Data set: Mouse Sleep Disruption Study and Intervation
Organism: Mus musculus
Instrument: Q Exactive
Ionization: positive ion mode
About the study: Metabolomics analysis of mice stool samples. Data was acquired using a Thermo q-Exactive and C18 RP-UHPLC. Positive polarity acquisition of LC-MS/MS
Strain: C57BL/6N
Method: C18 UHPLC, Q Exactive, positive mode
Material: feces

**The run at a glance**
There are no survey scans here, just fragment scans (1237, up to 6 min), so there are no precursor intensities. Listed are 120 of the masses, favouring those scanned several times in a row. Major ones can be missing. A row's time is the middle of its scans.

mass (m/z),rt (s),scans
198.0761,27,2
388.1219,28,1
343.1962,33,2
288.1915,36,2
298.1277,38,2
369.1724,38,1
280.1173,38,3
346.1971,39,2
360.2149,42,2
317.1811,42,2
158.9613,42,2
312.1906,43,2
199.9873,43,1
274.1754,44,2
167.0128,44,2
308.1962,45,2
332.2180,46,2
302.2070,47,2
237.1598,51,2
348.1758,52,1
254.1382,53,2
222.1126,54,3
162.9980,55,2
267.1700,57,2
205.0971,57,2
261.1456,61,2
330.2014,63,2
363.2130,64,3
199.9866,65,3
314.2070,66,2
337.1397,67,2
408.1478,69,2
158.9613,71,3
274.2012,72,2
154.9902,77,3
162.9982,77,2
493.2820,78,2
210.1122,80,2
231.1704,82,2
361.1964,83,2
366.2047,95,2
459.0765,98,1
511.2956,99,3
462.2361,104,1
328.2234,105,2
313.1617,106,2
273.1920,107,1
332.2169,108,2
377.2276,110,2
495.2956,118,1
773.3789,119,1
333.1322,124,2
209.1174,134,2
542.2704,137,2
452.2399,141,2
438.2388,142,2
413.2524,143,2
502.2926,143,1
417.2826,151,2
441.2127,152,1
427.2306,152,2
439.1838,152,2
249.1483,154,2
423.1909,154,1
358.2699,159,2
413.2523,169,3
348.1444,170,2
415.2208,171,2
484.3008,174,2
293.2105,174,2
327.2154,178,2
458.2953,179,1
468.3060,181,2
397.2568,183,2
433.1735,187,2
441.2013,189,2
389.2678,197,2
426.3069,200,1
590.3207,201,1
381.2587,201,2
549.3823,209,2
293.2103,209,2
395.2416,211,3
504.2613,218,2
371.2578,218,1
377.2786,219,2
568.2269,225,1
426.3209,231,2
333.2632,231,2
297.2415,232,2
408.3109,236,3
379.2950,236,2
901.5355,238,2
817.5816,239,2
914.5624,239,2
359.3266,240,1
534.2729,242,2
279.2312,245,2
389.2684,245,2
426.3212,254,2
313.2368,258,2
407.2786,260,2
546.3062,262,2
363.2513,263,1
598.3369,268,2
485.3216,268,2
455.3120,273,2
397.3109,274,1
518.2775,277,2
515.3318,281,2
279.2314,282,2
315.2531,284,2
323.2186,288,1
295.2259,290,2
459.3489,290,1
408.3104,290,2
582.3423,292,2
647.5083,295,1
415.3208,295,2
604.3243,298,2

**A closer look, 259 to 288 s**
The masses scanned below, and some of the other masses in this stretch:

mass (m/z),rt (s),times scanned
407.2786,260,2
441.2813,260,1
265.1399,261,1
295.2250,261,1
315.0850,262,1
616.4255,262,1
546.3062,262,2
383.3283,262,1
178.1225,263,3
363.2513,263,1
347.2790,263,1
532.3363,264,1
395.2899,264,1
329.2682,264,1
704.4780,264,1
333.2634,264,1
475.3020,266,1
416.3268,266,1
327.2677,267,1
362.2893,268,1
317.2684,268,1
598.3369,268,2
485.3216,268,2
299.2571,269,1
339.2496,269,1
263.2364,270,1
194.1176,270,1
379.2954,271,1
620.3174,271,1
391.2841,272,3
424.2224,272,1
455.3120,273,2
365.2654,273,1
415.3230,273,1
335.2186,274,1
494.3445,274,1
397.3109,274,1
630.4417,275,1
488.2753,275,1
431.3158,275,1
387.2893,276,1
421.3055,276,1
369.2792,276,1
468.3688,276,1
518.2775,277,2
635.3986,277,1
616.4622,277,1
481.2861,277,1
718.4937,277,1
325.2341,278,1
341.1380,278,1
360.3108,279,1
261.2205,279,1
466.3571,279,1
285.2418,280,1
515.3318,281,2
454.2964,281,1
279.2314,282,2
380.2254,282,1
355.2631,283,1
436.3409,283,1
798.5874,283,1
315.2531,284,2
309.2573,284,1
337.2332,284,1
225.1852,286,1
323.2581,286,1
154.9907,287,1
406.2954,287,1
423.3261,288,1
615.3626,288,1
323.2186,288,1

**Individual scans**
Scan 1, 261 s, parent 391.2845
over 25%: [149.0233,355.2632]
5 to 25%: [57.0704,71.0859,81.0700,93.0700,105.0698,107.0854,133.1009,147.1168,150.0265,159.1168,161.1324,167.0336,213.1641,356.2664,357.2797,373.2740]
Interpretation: The ion is C24H39O4+. Estimated probability 1.00.
Peak assignments:
  373.2740: C24H37O3+ (loss of H2O)
  355.2632: C24H35O2+ (loss of 2 H2O)
  213.1641: C16H21+
  167.0336: C8H7O4+
  161.1324: C12H17+
  159.1168: C12H15+
  149.0233: C8H5O3+
  147.1168: C11H15+
  133.1009: C10H13+
  107.0854: C8H11+
  105.0698: C8H9+
  93.0700: C7H9+
  81.0700: C6H9+
  71.0859: C5H11+
  57.0704: C4H9+

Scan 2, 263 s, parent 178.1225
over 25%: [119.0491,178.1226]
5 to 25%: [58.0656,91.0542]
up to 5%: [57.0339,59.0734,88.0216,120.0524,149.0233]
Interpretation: The ion is C11H16NO+. Estimated probability 1.00. Likely class: Benzene and substituted derivatives.
Peak assignments:
  178.1226: precursor
  119.0491: C8H7O+ (loss of C3H9N)
  91.0542: C7H7+ (loss of C4H9NO)
  58.0656: C3H8N+
Ranked candidates for C11H16NO [M]+:
  (3-formylphenyl)methyl-trimethylazanium, C[N+](C)(C)Cc1cccc(C=O)c1, p=0.34
  (2-formylphenyl)methyl-trimethylazanium, C[N+](C)(C)Cc1ccccc1C=O, p=0.27
  trimethyl(phenacyl)azanium, C[N+](C)(C)CC(=O)c1ccccc1, p=0.16
  (4-formylphenyl)methyl-trimethylazanium, C[N+](C)(C)Cc1ccc(C=O)cc1, p=0.04
  something else, p=0.19

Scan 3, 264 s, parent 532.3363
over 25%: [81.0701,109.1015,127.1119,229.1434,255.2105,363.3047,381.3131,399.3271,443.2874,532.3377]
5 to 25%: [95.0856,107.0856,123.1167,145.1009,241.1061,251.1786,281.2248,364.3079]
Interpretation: By mass alone: 145.1009 C11H13+, 127.1119 C8H15O+, 123.1167 C9H15+, 109.1015 C8H13+, 107.0856 C8H11+, 95.0856 C7H11+, 81.0701 C6H9+. Candidate ion formulas, none certain: C25H52NNaO7P+, score 0.49.

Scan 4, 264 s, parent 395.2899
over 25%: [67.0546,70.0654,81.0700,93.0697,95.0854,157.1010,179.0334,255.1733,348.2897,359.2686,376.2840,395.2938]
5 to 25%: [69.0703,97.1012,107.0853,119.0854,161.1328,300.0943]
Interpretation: Ion formula probably C22H39N2O4+. Estimated probability 0.53.
Peak assignments:
  395.2938: precursor
  359.2686: C22H35N2O2+ (loss of 2 H2O)
  179.0334: C9H7O4+
  161.1328: C12H17+
  157.1010: C12H13+
  119.0854: C9H11+
  107.0853: C8H11+
  97.1012: C7H13+
  95.0854: C7H11+
  93.0697: C7H9+
  81.0700: C6H9+
  70.0654: C4H8N+
  69.0703: C5H9+
  67.0546: C5H7+

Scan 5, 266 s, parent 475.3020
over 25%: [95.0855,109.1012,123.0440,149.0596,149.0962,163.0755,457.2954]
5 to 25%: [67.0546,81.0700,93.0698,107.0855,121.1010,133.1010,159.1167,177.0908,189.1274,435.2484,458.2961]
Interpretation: By mass alone: 159.1167 C12H15+, 149.0962 C10H13O+, 133.1010 C10H13+, 121.1010 C9H13+, 109.1012 C8H13+, 107.0855 C8H11+, 95.0855 C7H11+, 93.0698 C7H9+, 81.0700 C6H9+, 67.0546 C5H7+.

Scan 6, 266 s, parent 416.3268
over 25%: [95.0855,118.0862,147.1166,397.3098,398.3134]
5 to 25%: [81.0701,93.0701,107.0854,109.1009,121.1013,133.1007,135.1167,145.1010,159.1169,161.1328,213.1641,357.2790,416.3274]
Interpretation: By mass alone: 161.1328 C12H17+, 159.1169 C12H15+, 147.1166 C11H15+, 145.1010 C11H13+, 135.1167 C10H15+, 133.1007 C10H13+, 121.1013 C9H13+, 118.0862 C5H12NO2+, 109.1009 C8H13+, 107.0854 C8H11+, 95.0855 C7H11+, 93.0701 C7H9+, 81.0701 C6H9+.

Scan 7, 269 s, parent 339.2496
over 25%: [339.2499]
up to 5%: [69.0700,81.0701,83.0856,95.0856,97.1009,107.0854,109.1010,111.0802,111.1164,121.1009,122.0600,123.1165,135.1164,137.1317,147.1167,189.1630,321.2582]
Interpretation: Tentatively 9,10-Dihydroxystearic acid, CCCCCCCCC(O)C(O)CCCCCCCC(=O)O or a related isomer (C18H36O4, [M+Na]+). This ion alone may not settle the call. Estimated probability 0.67.
Peak assignments:
  339.2499: precursor
  147.1167: C11H15+
  137.1317: C10H17+
  135.1164: C10H15+
  123.1165: C9H15+
  121.1009: C9H13+
  111.1164: C8H15+
  111.0802: C7H11O+
  109.1010: C8H13+
  107.0854: C8H11+
  97.1009: C7H13+
  95.0856: C7H11+
  83.0856: C6H11+
  81.0701: C6H9+
  69.0700: C5H9+

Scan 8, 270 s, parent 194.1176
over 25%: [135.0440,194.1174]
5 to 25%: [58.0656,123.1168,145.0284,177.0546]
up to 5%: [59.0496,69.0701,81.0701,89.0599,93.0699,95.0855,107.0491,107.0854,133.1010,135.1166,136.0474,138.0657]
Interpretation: The ion is C11H16NO2+. Estimated probability 1.00.
Peak assignments:
  194.1174: precursor
  135.1166: C10H15+ (loss of CHNO2)
  135.0440: C8H7O2+ (loss of C3H9N)
  123.1168: C9H15+ (loss of C2HNO2)
  107.0491: C7H7O+ (loss of C4H9NO)
  95.0855: C7H11+ (loss of C4H5NO2)
  81.0701: C6H9+
  59.0496: C3H7O+
  58.0656: C3H8N+
Ranked candidates for C11H16NO2 [M]+:
  (4-carboxyphenyl)methyl-trimethylazanium, C[N+](C)(C)Cc1ccc(C(=O)O)cc1, p=0.15
  something else, p=0.85

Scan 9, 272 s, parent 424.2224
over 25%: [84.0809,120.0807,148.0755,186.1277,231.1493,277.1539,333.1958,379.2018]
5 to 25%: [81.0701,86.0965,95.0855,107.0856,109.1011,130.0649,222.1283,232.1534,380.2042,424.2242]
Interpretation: Ion C24H30N3O4+, likely [M+H]+ of C24H29N3O4; structure open. Estimated probability 0.77.
Peak assignments:
  424.2242: precursor
  379.2018: C23H27N2O3+ (loss of CH3NO)
  333.1958: C22H25N2O+ (loss of C2H5NO3)
  277.1539: C15H21N2O3+
  231.1493: C14H19N2O+
  222.1283: C16H16N+
  186.1277: C13H16N+
  148.0755: C9H10NO+
  130.0649: C9H8N+
  120.0807: C8H10N+
  109.1011: C8H13+
  107.0856: C8H11+
  95.0855: C7H11+
  86.0965: C5H12N+
  84.0809: C5H10N+
  81.0701: C6H9+

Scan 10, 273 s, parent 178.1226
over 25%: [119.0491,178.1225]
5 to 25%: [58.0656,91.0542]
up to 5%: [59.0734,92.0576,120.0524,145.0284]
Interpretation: The ion is C11H16NO+. Estimated probability 1.00.
Peak assignments:
  178.1225: precursor
  119.0491: C8H7O+ (loss of C3H9N)
  91.0542: C7H7+ (loss of C4H9NO)
  58.0656: C3H8N+
Ranked candidates for C11H16NO [M]+:
  (3-formylphenyl)methyl-trimethylazanium, C[N+](C)(C)Cc1cccc(C=O)c1, p=0.34
  (2-formylphenyl)methyl-trimethylazanium, C[N+](C)(C)Cc1ccccc1C=O, p=0.27
  trimethyl(phenacyl)azanium, C[N+](C)(C)CC(=O)c1ccccc1, p=0.16
  (4-formylphenyl)methyl-trimethylazanium, C[N+](C)(C)Cc1ccc(C=O)cc1, p=0.04
  something else, p=0.19

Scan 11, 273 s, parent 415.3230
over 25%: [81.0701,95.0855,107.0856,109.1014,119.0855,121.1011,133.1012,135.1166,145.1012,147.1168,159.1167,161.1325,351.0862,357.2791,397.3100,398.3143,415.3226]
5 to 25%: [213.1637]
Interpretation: The ion is C27H43O3+. Estimated probability 1.00. Likely class: Steroids and steroid derivatives.
Peak assignments:
  415.3226: precursor
  397.3100: C27H41O2+ (loss of H2O)
  357.2791: C24H37O2+ (loss of C3H6O)
  213.1637: C16H21+
  161.1325: C12H17+
  159.1167: C12H15+
  147.1168: C11H15+
  145.1012: C11H13+
  135.1166: C10H15+
  133.1012: C10H13+
  121.1011: C9H13+
  119.0855: C9H11+
  109.1014: C8H13+
  107.0856: C8H11+
  95.0855: C7H11+
  81.0701: C6H9+
Ranked candidates for C27H46O5 [M+H-2H2O]+:
  CC(CCC(=O)OCCCO)C1CCC2C3CCC4CC(O)CCC4(C)C3CC(O)C12C, p=0.10
  something else, p=0.90

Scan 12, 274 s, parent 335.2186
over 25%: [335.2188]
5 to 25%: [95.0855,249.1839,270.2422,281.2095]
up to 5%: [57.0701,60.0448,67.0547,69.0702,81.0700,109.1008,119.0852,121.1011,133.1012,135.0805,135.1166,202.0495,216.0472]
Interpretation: Ion C18H32NaO4+, likely [M+Na]+ of C18H32O4; structure open. A better scan would help confirm this. Estimated probability 0.76.
Peak assignments:
  335.2188: precursor
  249.1839: C16H25O2+
  135.1166: C10H15+
  135.0805: C9H11O+
  133.1012: C10H13+
  121.1011: C9H13+
  119.0852: C9H11+
  109.1008: C8H13+
  95.0855: C7H11+
  81.0700: C6H9+
  69.0702: C5H9+
  67.0547: C5H7+
  57.0701: C4H9+

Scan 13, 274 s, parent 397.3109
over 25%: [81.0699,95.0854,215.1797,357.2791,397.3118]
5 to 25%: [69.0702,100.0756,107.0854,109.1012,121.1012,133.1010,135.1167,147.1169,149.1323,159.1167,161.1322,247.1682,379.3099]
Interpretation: The ion is C27H41O2+. Estimated probability 1.00. Likely class: Steroids and steroid derivatives.
Peak assignments:
  397.3118: precursor
  357.2791: C24H37O2+ (loss of C3H4)
  247.1682: C16H23O2+
  215.1797: C16H23+
  161.1322: C12H17+
  159.1167: C12H15+
  149.1323: C11H17+
  147.1169: C11H15+
  135.1167: C10H15+
  133.1010: C10H13+
  121.1012: C9H13+
  109.1012: C8H13+
  107.0854: C8H11+
  95.0854: C7H11+
  81.0699: C6H9+
  69.0702: C5H9+
Ranked candidates:
  3beta,7alpha-Dihydroxy-5-cholestenoate, CC(CCCC(C)C1CCC2C3C(O)C=C4CC(O)CCC4(C)C3CCC12C)C(=O)O as [M+H-2H2O]+, p=0.22
  CC(CCCC(C)C1CCC2C3C=CC4=CC(O)CCC4(C)C3CCC12C)C(=O)O as [M+H-H2O]+, p=0.04
  3beta,4beta-dihydroxycholest-5-en-26-oate, CC(CCCC(C)C1CCC2C3CC=C4C(O)C(O)CCC4(C)C3CCC12C)C(=O)O as [M+H-2H2O]+, p=0.04
  something else, p=0.70

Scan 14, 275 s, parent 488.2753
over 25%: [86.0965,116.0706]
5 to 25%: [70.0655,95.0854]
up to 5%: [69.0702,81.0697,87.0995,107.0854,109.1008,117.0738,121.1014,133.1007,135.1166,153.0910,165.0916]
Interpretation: Ion formula probably C26H38N3O6+. Estimated probability 0.88.
Peak assignments:
  116.0706: C5H10NO2+
  95.0854: C7H11+
  86.0965: C5H12N+
  70.0655: C4H8N+

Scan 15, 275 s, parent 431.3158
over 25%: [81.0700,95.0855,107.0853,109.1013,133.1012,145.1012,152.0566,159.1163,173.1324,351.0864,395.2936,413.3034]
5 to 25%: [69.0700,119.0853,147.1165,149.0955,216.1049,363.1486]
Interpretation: The ion is C27H43O4+. Estimated probability 0.94.
Peak assignments:
  413.3034: C27H41O3+ (loss of H2O)
  395.2936: C27H39O2+ (loss of 2 H2O)
  173.1324: C13H17+
  159.1163: C12H15+
  149.0955: C10H13O+
  147.1165: C11H15+
  145.1012: C11H13+
  133.1012: C10H13+
  119.0853: C9H11+
  109.1013: C8H13+
  107.0853: C8H11+
  95.0855: C7H11+
  81.0700: C6H9+
  69.0700: C5H9+

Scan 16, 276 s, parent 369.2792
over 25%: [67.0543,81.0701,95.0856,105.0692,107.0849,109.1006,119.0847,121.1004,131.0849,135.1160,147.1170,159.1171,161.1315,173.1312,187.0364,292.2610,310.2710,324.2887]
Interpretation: The ion is C25H37O2+. Estimated probability 0.98.
Peak assignments:
  161.1315: C12H17+
  159.1171: C12H15+
  147.1170: C11H15+
  135.1160: C10H15+
  131.0849: C10H11+
  121.1004: C9H13+
  119.0847: C9H11+
  109.1006: C8H13+
  107.0849: C8H11+
  105.0692: C8H9+
  95.0856: C7H11+
  81.0701: C6H9+
  67.0543: C5H7+

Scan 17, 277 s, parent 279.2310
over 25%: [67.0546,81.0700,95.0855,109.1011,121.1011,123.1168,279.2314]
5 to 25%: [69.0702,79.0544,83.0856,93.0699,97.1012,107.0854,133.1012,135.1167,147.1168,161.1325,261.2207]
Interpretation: The ion is C18H31O2+. Possibly formed in the source. Estimated probability 1.00.
Peak assignments:
  279.2314: precursor
  261.2207: C18H29O+ (loss of H2O)
  161.1325: C12H17+
  147.1168: C11H15+
  135.1167: C10H15+
  133.1012: C10H13+
  123.1168: C9H15+
  121.1011: C9H13+
  109.1011: C8H13+
  107.0854: C8H11+
  97.1012: C7H13+
  95.0855: C7H11+
  93.0699: C7H9+
  83.0856: C6H11+
  81.0700: C6H9+
  79.0544: C6H7+
  69.0702: C5H9+
  67.0546: C5H7+

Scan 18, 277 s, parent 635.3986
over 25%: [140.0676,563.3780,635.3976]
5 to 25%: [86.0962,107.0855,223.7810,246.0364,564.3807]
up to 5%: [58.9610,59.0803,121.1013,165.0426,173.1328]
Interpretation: By mass alone: 173.1328 C13H17+, 121.1013 C9H13+, 107.0855 C8H11+, 86.0962 C5H12N+.

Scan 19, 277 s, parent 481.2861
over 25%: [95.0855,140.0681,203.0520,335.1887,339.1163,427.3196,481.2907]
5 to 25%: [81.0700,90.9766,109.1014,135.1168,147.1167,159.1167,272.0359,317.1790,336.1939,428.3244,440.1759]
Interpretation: By mass alone: 159.1167 C12H15+, 147.1167 C11H15+, 135.1168 C10H15+, 109.1014 C8H13+, 95.0855 C7H11+, 81.0700 C6H9+.

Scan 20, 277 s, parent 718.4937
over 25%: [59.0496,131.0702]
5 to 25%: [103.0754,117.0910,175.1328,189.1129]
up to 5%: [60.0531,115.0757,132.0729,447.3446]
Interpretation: By mass alone: 103.0754 C5H11O2+, 59.0496 C3H7O+. Candidate ion formulas, none certain: C34H72NO14+, score 0.27.

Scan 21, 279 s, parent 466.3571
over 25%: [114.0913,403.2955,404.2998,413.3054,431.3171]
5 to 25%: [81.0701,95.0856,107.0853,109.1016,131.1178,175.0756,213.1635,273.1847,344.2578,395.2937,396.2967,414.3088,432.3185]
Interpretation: By mass alone: 109.1016 C8H13+, 107.0853 C8H11+, 95.0856 C7H11+, 81.0701 C6H9+.

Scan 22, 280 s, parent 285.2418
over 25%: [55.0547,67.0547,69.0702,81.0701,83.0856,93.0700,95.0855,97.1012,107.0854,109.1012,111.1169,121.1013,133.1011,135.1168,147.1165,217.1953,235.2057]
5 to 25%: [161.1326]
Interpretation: The ion is C17H33O3+. Estimated probability 1.00.
Peak assignments:
  235.2057: C16H27O+
  217.1953: C16H25+
  147.1165: C11H15+
  135.1168: C10H15+
  133.1011: C10H13+
  121.1013: C9H13+
  111.1169: C8H15+
  109.1012: C8H13+
  107.0854: C8H11+
  97.1012: C7H13+
  95.0855: C7H11+
  93.0700: C7H9+
  83.0856: C6H11+
  81.0701: C6H9+
  69.0702: C5H9+
  67.0547: C5H7+
  55.0547: C4H7+

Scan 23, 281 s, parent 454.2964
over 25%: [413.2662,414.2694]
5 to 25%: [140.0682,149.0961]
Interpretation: By mass alone: 149.0961 C10H13O+. Candidate ion formulas, none certain: C28H40NO4+, score 0.09.

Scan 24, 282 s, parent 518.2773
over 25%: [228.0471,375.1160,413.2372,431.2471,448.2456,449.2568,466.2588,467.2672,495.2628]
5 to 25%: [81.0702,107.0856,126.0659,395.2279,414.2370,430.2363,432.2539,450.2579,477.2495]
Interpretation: By mass alone: 126.0659 C5H8N3O+, 107.0856 C8H11+, 81.0702 C6H9+.

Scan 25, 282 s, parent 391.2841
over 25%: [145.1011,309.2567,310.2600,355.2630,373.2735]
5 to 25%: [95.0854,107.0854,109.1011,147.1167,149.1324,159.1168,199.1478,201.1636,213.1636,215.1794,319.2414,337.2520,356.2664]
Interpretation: C24H38O4, seen as [M+H]+. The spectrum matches 12-Ketolithocholic acid, CC(CCC(=O)O)C1CCC2C3CCC4CC(O)CCC4(C)C3CC(=O)C12C (MSI level 2).
Peak assignments:
  373.2735: C24H37O3+ (loss of H2O)
  355.2630: C24H35O2+ (loss of 2 H2O)
  337.2520: C24H33O+ (loss of 3 H2O)
  319.2414: C24H31+
  309.2567: C23H33+
  215.1794: C16H23+
  213.1636: C16H21+
  201.1636: C15H21+
  199.1478: C15H19+
  159.1168: C12H15+
  149.1324: C11H17+
  147.1167: C11H15+
  145.1011: C11H13+
  109.1011: C8H13+
  107.0854: C8H11+
  95.0854: C7H11+

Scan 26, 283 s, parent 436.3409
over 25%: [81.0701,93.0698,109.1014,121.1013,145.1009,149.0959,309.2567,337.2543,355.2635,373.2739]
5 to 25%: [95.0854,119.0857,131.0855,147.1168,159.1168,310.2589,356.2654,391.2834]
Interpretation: Ion C26H46NO4+, likely [M+NH4]+ of C26H42O4; structure open. Estimated probability 0.87.
Peak assignments:
  391.2834: C24H39O4+ (loss of C2H7N)
  373.2739: C24H37O3+
  355.2635: C24H35O2+
  337.2543: C24H33O+
  309.2567: C23H33+
  159.1168: C12H15+
  149.0959: C10H13O+
  147.1168: C11H15+
  145.1009: C11H13+
  131.0855: C10H11+
  121.1013: C9H13+
  119.0857: C9H11+
  109.1014: C8H13+
  95.0854: C7H11+
  93.0698: C7H9+
  81.0701: C6H9+
Ranked candidates for C26H42O4 [M+NH4]+:
  CCOC(=O)CCC(C)C1CCC2C3CCC4CC(O)CCC4(C)C3CC(=O)C12C (in silico), p=0.13
  COC(=O)CCC(C)C1CCC2C3CCC4CC(OC)CCC4(C)C3CC(=O)C12C, p=0.06
  something else, p=0.81

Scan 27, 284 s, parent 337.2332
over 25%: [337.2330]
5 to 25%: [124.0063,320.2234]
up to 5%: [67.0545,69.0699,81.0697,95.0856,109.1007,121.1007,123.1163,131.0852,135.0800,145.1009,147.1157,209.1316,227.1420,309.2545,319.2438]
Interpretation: Ion formula probably C18H34NaO4+. A better scan would help confirm this. Estimated probability 0.56.
Peak assignments:
  337.2330: precursor
  145.1009: C11H13+
  135.0800: C9H11O+
  131.0852: C10H11+
  123.1163: C9H15+
  121.1007: C9H13+
  109.1007: C8H13+
  95.0856: C7H11+
  81.0697: C6H9+
  69.0699: C5H9+
  67.0545: C5H7+
Ranked candidates for C18H34O4 [M+Na]+:
  18-hydroxy-(9,10)-epoxy-octadecanoate, O=C(O)CCCCCCCC1OC1CCCCCCCCO, p=0.12
  8-hydroxy-8-(3-octyloxiran-2-yl)octanoic acid, CCCCCCCCC1OC1C(O)CCCCCCC(=O)O, p=0.03
  something else, p=0.85

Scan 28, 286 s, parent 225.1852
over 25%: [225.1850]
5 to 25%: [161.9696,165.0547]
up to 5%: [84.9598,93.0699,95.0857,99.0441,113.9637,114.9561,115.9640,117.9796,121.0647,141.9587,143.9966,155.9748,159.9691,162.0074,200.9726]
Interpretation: Ion C14H25O2+, likely [M+H]+ of C14H24O2; structure open.

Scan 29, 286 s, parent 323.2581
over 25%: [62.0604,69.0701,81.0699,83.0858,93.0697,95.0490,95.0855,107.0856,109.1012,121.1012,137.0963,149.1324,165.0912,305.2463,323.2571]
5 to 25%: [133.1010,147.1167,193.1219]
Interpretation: The ion is C20H35O3+. Estimated probability 1.00.
Peak assignments:
  323.2571: precursor
  305.2463: C20H33O2+ (loss of H2O)
  193.1219: C12H17O2+
  165.0912: C10H13O2+
  149.1324: C11H17+
  147.1167: C11H15+
  137.0963: C9H13O+
  133.1010: C10H13+
  121.1012: C9H13+
  109.1012: C8H13+
  107.0856: C8H11+
  95.0855: C7H11+
  95.0490: C6H7O+
  93.0697: C7H9+
  83.0858: C6H11+
  81.0699: C6H9+
  69.0701: C5H9+

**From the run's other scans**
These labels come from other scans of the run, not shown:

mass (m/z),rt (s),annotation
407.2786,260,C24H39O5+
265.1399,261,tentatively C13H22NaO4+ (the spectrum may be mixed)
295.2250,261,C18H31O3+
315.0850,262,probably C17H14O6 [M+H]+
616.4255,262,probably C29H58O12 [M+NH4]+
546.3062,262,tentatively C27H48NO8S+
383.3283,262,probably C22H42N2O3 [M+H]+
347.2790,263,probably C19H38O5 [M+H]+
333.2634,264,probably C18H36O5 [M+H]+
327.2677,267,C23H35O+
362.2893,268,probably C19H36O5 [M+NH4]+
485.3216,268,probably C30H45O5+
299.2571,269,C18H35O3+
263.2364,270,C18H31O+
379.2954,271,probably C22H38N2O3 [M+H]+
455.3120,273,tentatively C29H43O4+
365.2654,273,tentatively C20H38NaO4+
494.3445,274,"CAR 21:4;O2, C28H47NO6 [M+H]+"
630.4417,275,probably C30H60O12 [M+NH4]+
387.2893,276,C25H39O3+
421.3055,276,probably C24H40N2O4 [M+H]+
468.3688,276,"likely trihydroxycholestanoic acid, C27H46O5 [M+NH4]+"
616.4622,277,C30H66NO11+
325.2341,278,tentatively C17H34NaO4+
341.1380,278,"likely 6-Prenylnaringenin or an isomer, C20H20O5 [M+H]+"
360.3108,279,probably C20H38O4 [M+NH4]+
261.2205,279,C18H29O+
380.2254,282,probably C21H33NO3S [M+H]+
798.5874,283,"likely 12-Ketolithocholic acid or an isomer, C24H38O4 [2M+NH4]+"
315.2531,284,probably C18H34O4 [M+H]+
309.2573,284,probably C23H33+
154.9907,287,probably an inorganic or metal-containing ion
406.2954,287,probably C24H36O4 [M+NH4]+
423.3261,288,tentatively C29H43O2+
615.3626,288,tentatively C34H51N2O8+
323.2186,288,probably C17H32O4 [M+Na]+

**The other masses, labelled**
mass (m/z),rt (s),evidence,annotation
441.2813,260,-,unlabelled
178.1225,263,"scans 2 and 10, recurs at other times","C11H16NO+ (perhaps background, or a peak's tail)"
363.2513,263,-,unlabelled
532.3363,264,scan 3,unlabelled
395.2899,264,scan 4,tentatively C22H39N2O4+
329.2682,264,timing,probably [M+H-H2O]+ of the molecule that gives 347.2790 (C19H38O5)
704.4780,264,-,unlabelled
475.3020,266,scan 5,unlabelled
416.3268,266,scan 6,unlabelled
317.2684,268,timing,"probably [M+H]+ of the molecule that gives 339.2496 (tentatively 9,10-Dihydroxystearic acid or an isomer)"
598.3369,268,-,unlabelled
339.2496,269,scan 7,"tentatively 9,10-Dihydroxystearic acid or an isomer, C18H36O4 [M+Na]+"
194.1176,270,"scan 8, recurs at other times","C11H16NO2+ (perhaps background, or a peak's tail)"
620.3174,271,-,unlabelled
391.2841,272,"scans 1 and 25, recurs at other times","putatively 12-Ketolithocholic acid, C24H38O4 [M+H]+ (perhaps background, or a peak's tail)"
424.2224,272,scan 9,probably C24H29N3O4 [M+H]+
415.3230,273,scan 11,C27H43O3+
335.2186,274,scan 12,probably C18H32O4 [M+Na]+
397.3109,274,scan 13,C27H41O2+
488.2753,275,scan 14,tentatively C26H38N3O6+
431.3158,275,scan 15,C27H43O4+
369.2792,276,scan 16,C25H37O2+
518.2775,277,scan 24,unlabelled
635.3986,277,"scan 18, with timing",probably [M+Na]+ of the molecule that gives 630.4417 (C30H60O12)
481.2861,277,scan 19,unlabelled
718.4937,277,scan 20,unlabelled
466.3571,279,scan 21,unlabelled
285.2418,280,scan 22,C17H33O3+
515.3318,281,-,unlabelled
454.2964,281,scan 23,unlabelled
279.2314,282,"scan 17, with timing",probably [M+H-2H2O]+ of the molecule that gives 315.2531 (C18H34O4)
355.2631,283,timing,probably [M+H-2H2O]+ of the molecule that gives 798.5874 (likely 12-Ketolithocholic acid or an isomer)
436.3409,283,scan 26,probably C26H42O4 [M+NH4]+
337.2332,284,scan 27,tentatively C18H34NaO4+
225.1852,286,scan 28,probably C14H24O2 [M+H]+
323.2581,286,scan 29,C20H35O3+

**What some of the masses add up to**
- At 263 s, 2 masses probably come from one molecule, C19H38O5: 347.2790 [M+H]+ and 329.2682 [M+H-H2O]+.
- At 269 s, 2 masses probably come from one molecule, tentatively 9,10-Dihydroxystearic acid or an isomer (C18H36O4): 339.2496 [M+Na]+ and 317.2684 [M+H]+.
- At 275 s, 2 masses probably come from one molecule, C30H60O12: 630.4417 [M+NH4]+ and 635.3986 [M+Na]+.
- At 283 s, 2 masses probably come from one molecule, likely 12-Ketolithocholic acid or an isomer (C24H38O4): 798.5874 [2M+NH4]+ and 355.2631 [M+H-2H2O]+.
- At 284 s, 2 masses probably come from one molecule, C18H34O4: 315.2531 [M+H]+ and 279.2314 [M+H-2H2O]+.